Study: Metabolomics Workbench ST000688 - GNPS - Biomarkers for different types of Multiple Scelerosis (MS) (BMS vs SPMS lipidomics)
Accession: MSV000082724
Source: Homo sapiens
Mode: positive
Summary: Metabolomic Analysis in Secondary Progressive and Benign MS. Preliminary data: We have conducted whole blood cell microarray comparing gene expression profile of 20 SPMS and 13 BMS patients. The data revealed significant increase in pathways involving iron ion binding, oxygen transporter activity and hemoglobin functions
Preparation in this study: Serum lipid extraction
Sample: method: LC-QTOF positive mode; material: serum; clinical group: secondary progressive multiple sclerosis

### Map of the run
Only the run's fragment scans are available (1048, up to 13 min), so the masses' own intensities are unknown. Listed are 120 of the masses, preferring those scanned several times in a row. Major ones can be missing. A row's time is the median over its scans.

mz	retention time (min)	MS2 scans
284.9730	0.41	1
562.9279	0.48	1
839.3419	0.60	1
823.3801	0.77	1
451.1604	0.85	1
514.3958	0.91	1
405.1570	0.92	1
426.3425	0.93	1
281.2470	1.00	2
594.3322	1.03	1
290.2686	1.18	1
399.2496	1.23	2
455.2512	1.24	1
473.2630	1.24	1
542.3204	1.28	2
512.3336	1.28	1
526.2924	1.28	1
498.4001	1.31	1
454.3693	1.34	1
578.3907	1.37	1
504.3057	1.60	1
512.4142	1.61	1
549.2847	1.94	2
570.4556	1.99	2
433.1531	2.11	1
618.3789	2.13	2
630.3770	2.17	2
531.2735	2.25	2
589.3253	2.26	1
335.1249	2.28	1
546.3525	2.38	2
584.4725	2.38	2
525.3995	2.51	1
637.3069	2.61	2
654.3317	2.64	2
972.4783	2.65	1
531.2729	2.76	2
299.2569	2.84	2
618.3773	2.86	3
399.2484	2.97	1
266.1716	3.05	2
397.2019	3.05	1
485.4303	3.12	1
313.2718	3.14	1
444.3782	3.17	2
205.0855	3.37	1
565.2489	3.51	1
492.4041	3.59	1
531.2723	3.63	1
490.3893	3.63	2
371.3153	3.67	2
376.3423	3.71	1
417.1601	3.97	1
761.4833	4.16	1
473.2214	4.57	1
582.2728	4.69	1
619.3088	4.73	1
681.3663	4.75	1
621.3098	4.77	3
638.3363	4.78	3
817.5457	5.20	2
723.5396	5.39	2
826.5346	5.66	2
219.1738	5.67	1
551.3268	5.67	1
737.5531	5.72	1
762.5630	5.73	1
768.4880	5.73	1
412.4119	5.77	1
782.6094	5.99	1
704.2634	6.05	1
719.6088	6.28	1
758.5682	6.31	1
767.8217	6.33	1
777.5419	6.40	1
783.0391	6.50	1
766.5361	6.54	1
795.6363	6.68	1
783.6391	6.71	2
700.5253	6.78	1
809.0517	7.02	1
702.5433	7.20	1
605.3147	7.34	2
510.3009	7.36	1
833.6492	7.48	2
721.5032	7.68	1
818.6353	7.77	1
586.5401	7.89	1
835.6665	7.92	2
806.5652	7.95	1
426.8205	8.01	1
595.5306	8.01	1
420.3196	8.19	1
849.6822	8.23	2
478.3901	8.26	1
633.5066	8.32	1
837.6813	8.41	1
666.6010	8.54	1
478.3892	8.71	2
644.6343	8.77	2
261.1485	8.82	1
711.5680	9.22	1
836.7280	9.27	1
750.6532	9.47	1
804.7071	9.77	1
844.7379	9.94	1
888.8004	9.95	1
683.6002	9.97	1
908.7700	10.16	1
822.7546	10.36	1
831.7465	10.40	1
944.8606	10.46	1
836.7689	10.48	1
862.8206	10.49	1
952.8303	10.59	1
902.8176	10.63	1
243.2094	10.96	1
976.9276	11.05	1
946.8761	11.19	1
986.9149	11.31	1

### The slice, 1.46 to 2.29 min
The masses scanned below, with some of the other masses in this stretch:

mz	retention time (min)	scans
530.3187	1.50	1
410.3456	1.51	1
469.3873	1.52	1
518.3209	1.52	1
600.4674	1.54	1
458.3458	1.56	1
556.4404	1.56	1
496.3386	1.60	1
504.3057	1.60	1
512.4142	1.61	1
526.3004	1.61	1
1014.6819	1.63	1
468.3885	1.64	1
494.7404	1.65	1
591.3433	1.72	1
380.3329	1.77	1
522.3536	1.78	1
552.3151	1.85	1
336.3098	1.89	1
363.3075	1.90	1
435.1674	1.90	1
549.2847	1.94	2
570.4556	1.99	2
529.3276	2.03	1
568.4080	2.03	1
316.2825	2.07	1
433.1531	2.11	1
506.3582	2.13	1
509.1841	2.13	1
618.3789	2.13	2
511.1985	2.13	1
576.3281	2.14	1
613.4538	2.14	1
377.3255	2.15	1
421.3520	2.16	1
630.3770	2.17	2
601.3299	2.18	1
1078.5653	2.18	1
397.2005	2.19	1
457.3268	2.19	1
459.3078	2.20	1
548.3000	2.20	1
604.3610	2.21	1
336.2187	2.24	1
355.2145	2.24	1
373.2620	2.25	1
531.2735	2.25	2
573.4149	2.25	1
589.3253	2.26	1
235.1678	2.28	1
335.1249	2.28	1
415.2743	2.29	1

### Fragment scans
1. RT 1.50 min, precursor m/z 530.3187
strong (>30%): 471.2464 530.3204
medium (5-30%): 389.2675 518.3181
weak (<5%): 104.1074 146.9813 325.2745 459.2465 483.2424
Ion formula probably C25H50NNaO7P+. Class: Glycerophospholipids.
Peak formulas, by exact mass: 104.1074 C5H14NO+; 146.9813 C2H5NaO4P+; 325.2745 C20H37O3+; 459.2465 C21H41NaO7P+ (loss of C4H9N); 471.2464 C22H41NaO7P+ (loss of C3H9N); 530.3204 C25H50NNaO7P+ precursor

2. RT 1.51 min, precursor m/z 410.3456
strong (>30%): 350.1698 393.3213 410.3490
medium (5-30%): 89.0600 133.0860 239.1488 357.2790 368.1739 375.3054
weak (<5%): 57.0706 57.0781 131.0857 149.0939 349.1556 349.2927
[M+NH4]+ of C21H44O6; a weak lead is 2-[2-[2-[2-(2-undecoxyethoxy)ethoxy]ethoxy]ethoxy]ethanol, CCCCCCCCCCCOCCOCCOCCOCCOCCO or something close to it.
Peak formulas, by exact mass: 57.0706 C4H9+; 239.1488 C10H23O6+ (loss of C11H25N); 393.3213 C21H45O6+ (loss of NH3); 410.3490 C21H48NO6+ precursor

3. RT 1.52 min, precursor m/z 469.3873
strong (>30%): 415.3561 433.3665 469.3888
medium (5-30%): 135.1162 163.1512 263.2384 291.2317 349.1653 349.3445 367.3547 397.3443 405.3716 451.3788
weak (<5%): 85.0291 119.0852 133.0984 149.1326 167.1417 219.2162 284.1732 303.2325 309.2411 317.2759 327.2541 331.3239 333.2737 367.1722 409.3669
Ion C28H53O5+, likely [M+H]+ of C28H52O5; structure open.
Peak formulas, by exact mass: 85.0291 C4H5O2+; 135.1162 C10H15+; 263.2384 C18H31O+; 327.2541 C19H35O4+ (loss of C9H18O); 349.3445 C24H45O+ (loss of C4H8O4); 367.3547 C24H47O2+ (loss of C4H6O3); 397.3443 C28H45O+; 405.3716 C27H49O2+ (loss of CH2O2 + H2O); 415.3561 C28H47O2+ (loss of 3 H2O); 433.3665 C28H49O3+ (loss of 2 H2O); 451.3788 C28H51O4+ (loss of H2O); 469.3888 C28H53O5+ precursor

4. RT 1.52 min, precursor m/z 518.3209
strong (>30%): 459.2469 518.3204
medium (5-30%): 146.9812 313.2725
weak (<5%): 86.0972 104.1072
The ion is C24H50NNaO7P+.
Peak formulas, by exact mass: 86.0972 C5H12N+; 104.1072 C5H14NO+; 146.9812 C2H5NaO4P+; 313.2725 C19H37O3+; 459.2469 C21H41NaO7P+ (loss of C3H9N); 518.3204 C24H50NNaO7P+ precursor

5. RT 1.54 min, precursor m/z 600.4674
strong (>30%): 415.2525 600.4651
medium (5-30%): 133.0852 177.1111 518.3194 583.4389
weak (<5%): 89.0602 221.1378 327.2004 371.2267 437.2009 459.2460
[M+NH4]+ of C30H62O10; a weak lead is Polidocanol, CCCCCCCCCCCCOCCOCCOCCOCCOCCOCCOCCOCCOCCO or something close to it.
Peak formulas, by exact mass: 89.0602 C4H9O2+; 133.0852 C6H13O3+; 177.1111 C8H17O4+; 221.1378 C10H21O5+; 371.2267 C16H35O9+; 415.2525 C18H39O10+ (loss of C12H27N); 583.4389 C30H63O10+ (loss of NH3); 600.4651 C30H66NO10+ precursor

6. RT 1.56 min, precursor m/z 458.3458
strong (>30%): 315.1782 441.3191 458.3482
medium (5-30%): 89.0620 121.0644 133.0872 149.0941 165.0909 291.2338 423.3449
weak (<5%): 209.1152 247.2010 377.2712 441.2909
Ion C25H48NO6+, likely [M+NH4]+ of C25H44O6; structure open.
Peak formulas, by exact mass: 121.0644 C8H9O+; 165.0909 C10H13O2+; 315.1782 C16H27O6+ (loss of C9H21N); 377.2712 C23H37O4+; 441.3191 C25H45O6+ (loss of NH3); 458.3482 C25H48NO6+ precursor
Chance of each structure for C25H44O6 [M+NH4]+: CCCCCCC(C)(C)c1ccc(OCCOCCOCCOCCOCCO)cc1, p=50%; CCCCCCCCCc1ccc(OCCOCCOCCOCCOCCO)cc1, p=6%; CCC(C)CCC(CC)c1ccc(OCCOCCOCCOCCOCCO)cc1, p=4%; CCCCCC(C)(CC)c1ccc(OCCOCCOCCOCCOCCO)cc1, p=4%; none of these, p=36%

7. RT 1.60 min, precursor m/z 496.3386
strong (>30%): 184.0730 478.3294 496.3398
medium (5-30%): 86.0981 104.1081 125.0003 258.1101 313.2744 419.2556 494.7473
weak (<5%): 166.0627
LPC 16:0, C24H50NO7P, [M+H]+; lysophosphatidylcholine by its class-specific fragments.
Peak formulas, by exact mass: 104.1081 C5H14NO+; 125.0003 C2H6O4P+; 166.0627 C5H13NO3P+; 184.0730 C5H15NO4P+; 258.1101 C8H21NO6P+; 313.2744 C19H37O3+ (loss of C5H14NO4P); 419.2556 C21H40O6P+; 478.3294 C24H49NO6P+ (loss of H2O); 496.3398 C24H51NO7P+ precursor

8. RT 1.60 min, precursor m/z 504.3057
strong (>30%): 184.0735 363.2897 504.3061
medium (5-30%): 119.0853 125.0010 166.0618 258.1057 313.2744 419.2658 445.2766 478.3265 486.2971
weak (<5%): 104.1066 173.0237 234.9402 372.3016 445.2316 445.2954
Ion formula probably C25H47NO7P+. Class: Glycerophospholipids.
Peak formulas, by exact mass: 104.1066 C5H14NO+; 119.0853 C9H11+; 166.0618 C5H13NO3P+; 184.0735 C5H15NO4P+; 313.2744 C19H37O3+ (loss of C6H10NO4P); 363.2897 C23H39O3+ (loss of C2H8NO4P); 486.2971 C25H45NO6P+ (loss of H2O); 504.3061 C25H47NO7P+ precursor

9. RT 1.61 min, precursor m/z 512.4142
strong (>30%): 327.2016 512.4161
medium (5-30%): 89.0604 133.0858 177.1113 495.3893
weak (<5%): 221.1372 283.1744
Ion C26H58NO8+, likely [M+NH4]+ of C26H54O8; structure open.
Peak formulas, by exact mass: 89.0604 C4H9O2+; 133.0858 C6H13O3+; 177.1113 C8H17O4+; 221.1372 C10H21O5+; 283.1744 C12H27O7+; 327.2016 C14H31O8+ (loss of C12H27N); 495.3893 C26H55O8+ (loss of NH3); 512.4161 C26H58NO8+ precursor
Chance of each structure for C26H54O8 [M+NH4]+: Dodecylheptaglycol, CCCCCCCCCCCCOCCOCCOCCOCCOCCOCCOCCO, p=18%; CCCCCCCCCCC(C)OCCOCCOCCOCCOCCOCCOCCO (in silico), p=7%; CCCCCCCC(CCCC)OCCOCCOCCOCCOCCOCCOCCO, p=6%; none of these, p=69%

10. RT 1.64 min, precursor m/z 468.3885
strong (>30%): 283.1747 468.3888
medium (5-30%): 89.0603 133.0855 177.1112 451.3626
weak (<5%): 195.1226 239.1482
Ion C24H54NO7+, likely [M+NH4]+ of C24H50O7; structure open.
Peak formulas, by exact mass: 283.1747 C12H27O7+ (loss of C12H27N); 451.3626 C24H51O7+ (loss of NH3); 468.3888 C24H54NO7+ precursor
Chance of each structure for C24H50O7 [M+NH4]+: Hexaethylene glycol monododecyl ether, CCCCCCCCCCCCOCCOCCOCCOCCOCCOCCO, p=45%; CCCCCCCCCCC(C)OCCOCCOCCOCCOCCOCCO (in silico), p=4%; CCCCCCCC(CCCC)OCCOCCOCCOCCOCCOCCO, p=3%; none of these, p=48%

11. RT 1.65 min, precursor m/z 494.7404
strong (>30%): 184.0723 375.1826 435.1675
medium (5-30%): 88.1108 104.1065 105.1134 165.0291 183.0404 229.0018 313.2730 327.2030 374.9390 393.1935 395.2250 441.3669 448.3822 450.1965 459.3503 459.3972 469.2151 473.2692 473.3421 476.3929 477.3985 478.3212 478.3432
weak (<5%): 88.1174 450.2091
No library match. No formula scored well. By mass alone: 105.1134 C3H13N4+, 104.1065 C5H14NO+. Possible markers: 104.1065 (choline).

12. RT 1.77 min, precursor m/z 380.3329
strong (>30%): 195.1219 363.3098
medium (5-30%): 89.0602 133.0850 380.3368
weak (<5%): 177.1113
Likely 3,6,9,12-Tetraoxatetracosan-1-ol, CCCCCCCCCCCCOCCOCCOCCOCCO or a close isomer (C20H42O5, [M+NH4]+).
Peak formulas, by exact mass: 195.1219 C8H19O5+ (loss of C12H27N); 363.3098 C20H43O5+ (loss of NH3); 380.3368 C20H46NO5+ precursor

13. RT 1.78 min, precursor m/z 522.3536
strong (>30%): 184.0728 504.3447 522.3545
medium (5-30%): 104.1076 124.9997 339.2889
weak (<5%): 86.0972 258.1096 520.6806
LPC 18:1, C26H52NO7P, [M+H]+; lysophosphatidylcholine by its class-specific fragments. Double-bond position and branching are not determined.
Peak formulas, by exact mass: 86.0972 C5H12N+; 104.1076 C5H14NO+; 124.9997 C2H6O4P+; 184.0728 C5H15NO4P+; 339.2889 C21H39O3+ (loss of C5H14NO4P); 504.3447 C26H51NO6P+ (loss of H2O); 522.3545 C26H53NO7P+ precursor

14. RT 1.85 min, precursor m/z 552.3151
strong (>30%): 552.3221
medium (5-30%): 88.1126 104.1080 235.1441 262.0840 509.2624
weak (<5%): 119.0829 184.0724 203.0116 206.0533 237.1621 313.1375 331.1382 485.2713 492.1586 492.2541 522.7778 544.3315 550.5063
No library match. No formula scored well. By mass alone: 104.1080 C5H14NO+, 88.1126 C5H14N+. Possible markers: 104.1080 (choline).

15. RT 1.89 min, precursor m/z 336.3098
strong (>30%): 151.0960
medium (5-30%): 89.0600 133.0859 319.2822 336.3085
Likely Triethylene Glycol Monododecyl Ether, CCCCCCCCCCCCOCCOCCOCCO or a close isomer (C18H38O4, [M+NH4]+).
Peak formulas, by exact mass: 151.0960 C6H15O4+ (loss of C12H27N); 319.2822 C18H39O4+ (loss of NH3); 336.3085 C18H42NO4+ precursor

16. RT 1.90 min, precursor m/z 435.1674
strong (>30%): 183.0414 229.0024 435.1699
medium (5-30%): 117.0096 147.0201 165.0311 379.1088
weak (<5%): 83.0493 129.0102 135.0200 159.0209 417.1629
Ion C19H33O7P2+, likely [M+H]+ of C19H32O7P2; structure open.
Peak formulas, by exact mass: 147.0201 C5H8O3P+; 159.0209 C6H8O3P+; 165.0311 C5H10O4P+; 229.0024 C5H11O6P2+; 379.1088 C15H25O7P2+ (loss of C4H8); 435.1699 C19H33O7P2+ precursor
Chance of each structure for C19H32O7P2 [M+H]+: CC(C)(C)c1ccc(OP2OCC(CO)(COP(O)O)CO2)c(C(C)(C)C)c1 (in silico), p=20%; none of these, p=80%

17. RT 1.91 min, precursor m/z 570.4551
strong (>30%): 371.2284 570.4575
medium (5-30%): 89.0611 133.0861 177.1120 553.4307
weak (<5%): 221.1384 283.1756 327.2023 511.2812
Ion C29H64NO9+, likely [M+NH4]+ of C29H60O9; structure open.
Peak formulas, by exact mass: 133.0861 C6H13O3+; 177.1120 C8H17O4+; 221.1384 C10H21O5+; 327.2023 C14H31O8+; 371.2284 C16H35O9+ (loss of C13H29N); 553.4307 C29H61O9+ (loss of NH3); 570.4575 C29H64NO9+ precursor
Chance of each structure for C29H60O9 [M+NH4]+: CCCCCCCCCCCC(C)OCCOCCOCCOCCOCCOCCOCCOCCO, p=23%; CCCCCCCCCCCCCOCCOCCOCCOCCOCCOCCOCCOCCO, p=6%; CCCCCCC(CCCCCC)OCCOCCOCCOCCOCCOCCOCCOCCO (in silico), p=3%; none of these, p=68%

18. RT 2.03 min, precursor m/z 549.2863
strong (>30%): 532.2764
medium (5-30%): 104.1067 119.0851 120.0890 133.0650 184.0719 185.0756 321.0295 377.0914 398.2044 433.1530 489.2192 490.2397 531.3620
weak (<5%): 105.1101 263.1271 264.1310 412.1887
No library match. No formula scored well. By mass alone: 119.0851 C9H11+, 104.1067 C5H14NO+.

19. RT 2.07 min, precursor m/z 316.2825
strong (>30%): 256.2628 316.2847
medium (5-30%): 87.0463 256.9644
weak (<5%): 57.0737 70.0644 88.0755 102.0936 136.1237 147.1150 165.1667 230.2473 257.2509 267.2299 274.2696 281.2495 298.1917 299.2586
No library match. Ranked ion formulas (unconfirmed): C18H38NO3+, score 0.55. If C18H38NO3+: assigned product ions: 299.2586 C18H35O3+, 267.2299 C17H31O2+, 256.2628 C16H34NO+, 230.2473 C14H32NO+. Mass differences fit C2H4O2 to 256.2628.

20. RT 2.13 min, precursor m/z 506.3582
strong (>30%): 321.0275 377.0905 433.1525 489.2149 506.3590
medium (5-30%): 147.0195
Ion formula probably C26H53NO6P+. Much of the strong signal is not assigned to this ion.

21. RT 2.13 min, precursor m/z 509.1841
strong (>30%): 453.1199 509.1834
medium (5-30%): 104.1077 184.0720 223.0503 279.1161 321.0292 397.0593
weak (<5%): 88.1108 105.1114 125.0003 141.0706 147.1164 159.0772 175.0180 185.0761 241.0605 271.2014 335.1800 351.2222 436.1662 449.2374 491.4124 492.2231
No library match. No formula scored well. Mass differences fit C4H8 to 453.1199. By mass alone: 147.1164 C11H15+, 141.0706 C11H9+, 104.1077 C5H14NO+. Possible markers: 104.1077 (choline).

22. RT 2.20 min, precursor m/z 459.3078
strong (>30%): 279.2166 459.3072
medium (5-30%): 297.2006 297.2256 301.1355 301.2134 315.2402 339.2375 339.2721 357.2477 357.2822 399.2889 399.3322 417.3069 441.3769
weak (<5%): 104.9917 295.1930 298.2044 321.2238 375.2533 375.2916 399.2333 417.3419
Ion formula probably C23H48KO6+. Another ion of the same compound would help confirm this.

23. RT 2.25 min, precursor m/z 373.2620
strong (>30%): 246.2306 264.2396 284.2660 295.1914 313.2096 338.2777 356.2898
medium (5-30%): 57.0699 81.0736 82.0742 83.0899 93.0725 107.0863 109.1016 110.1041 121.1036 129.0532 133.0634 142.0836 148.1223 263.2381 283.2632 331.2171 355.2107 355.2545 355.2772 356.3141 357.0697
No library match. No formula scored well. Mass differences fit C3H6 to 331.2171. By mass alone: 109.1016 C8H13+, 107.0863 C8H11+, 57.0699 C4H9+.

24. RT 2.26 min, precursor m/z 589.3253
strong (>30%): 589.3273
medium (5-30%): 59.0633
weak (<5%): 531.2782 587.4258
Ion formula probably C35H45N2O6+. Another ion of the same compound would help confirm this.

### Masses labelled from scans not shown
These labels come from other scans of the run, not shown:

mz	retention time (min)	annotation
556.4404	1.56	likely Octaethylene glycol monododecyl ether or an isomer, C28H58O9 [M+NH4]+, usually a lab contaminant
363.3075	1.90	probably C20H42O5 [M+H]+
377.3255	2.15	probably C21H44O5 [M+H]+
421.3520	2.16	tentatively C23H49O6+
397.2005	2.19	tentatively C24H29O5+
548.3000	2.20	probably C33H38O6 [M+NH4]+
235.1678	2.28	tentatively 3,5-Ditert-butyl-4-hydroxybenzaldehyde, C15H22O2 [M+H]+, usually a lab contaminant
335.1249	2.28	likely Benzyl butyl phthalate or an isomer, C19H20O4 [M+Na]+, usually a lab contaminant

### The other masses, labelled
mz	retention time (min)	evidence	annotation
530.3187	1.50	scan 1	tentatively C25H50NNaO7P+
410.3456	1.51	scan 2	tentatively 2-[2-[2-[2-(2-undecoxyethoxy)ethoxy]ethoxy]ethoxy]ethanol or an isomer, C21H44O6 [M+NH4]+, usually a lab contaminant
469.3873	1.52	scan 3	probably C28H52O5 [M+H]+
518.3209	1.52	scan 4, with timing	probably [M+Na]+ of the molecule that gives 496.3386 (LPC 16:0)
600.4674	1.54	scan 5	tentatively Polidocanol or an isomer, C30H62O10 [M+NH4]+, usually a lab contaminant
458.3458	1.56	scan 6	probably C25H44O6 [M+NH4]+
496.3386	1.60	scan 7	LPC 16:0, C24H50NO7P [M+H]+
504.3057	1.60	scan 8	tentatively C25H47NO7P+
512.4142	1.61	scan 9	probably C26H54O8 [M+NH4]+, in a PEG-type series, so probably a contaminant
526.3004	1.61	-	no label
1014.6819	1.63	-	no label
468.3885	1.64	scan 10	probably C24H50O7 [M+NH4]+, in a PEG-type series, so probably a contaminant
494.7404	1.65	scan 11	no label
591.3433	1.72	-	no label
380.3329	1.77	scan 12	likely 3,6,9,12-Tetraoxatetracosan-1-ol or an isomer, C20H42O5 [M+NH4]+, usually a lab contaminant
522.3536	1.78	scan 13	LPC 18:1, C26H52NO7P [M+H]+
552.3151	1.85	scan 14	no label
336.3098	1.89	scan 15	likely Triethylene Glycol Monododecyl Ether or an isomer, C18H38O4 [M+NH4]+, usually a lab contaminant
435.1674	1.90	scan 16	probably C19H32O7P2 [M+H]+
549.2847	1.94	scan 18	no label
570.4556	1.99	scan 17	probably C29H60O9 [M+NH4]+
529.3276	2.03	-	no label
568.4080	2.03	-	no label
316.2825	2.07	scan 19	no label
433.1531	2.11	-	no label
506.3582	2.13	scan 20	tentatively C26H53NO6P+ (the spectrum may be mixed)
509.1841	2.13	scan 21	no label
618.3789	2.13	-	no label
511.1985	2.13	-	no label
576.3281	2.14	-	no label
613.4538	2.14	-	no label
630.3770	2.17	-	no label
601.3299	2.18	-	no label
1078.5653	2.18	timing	probably [2M+NH4]+ of the molecule that gives 548.3000 (C33H38O6)
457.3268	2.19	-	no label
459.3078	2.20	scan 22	tentatively C23H48KO6+
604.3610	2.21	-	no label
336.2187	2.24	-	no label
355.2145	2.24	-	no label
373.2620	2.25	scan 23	no label
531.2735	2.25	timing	probably [M+H]+ of the molecule that gives 548.3000 (C33H38O6)
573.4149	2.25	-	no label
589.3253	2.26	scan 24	tentatively C35H45N2O6+
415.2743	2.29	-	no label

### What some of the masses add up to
- At 1.60 min, 2 masses probably come from one molecule, LPC 16:0 (C24H50NO7P): 496.3386 [M+H]+ and 518.3209 [M+Na]+.
- At 2.20 min, 3 masses probably come from one molecule, C33H38O6: 548.3000 [M+NH4]+, 531.2735 [M+H]+ and 1078.5653 [2M+NH4]+.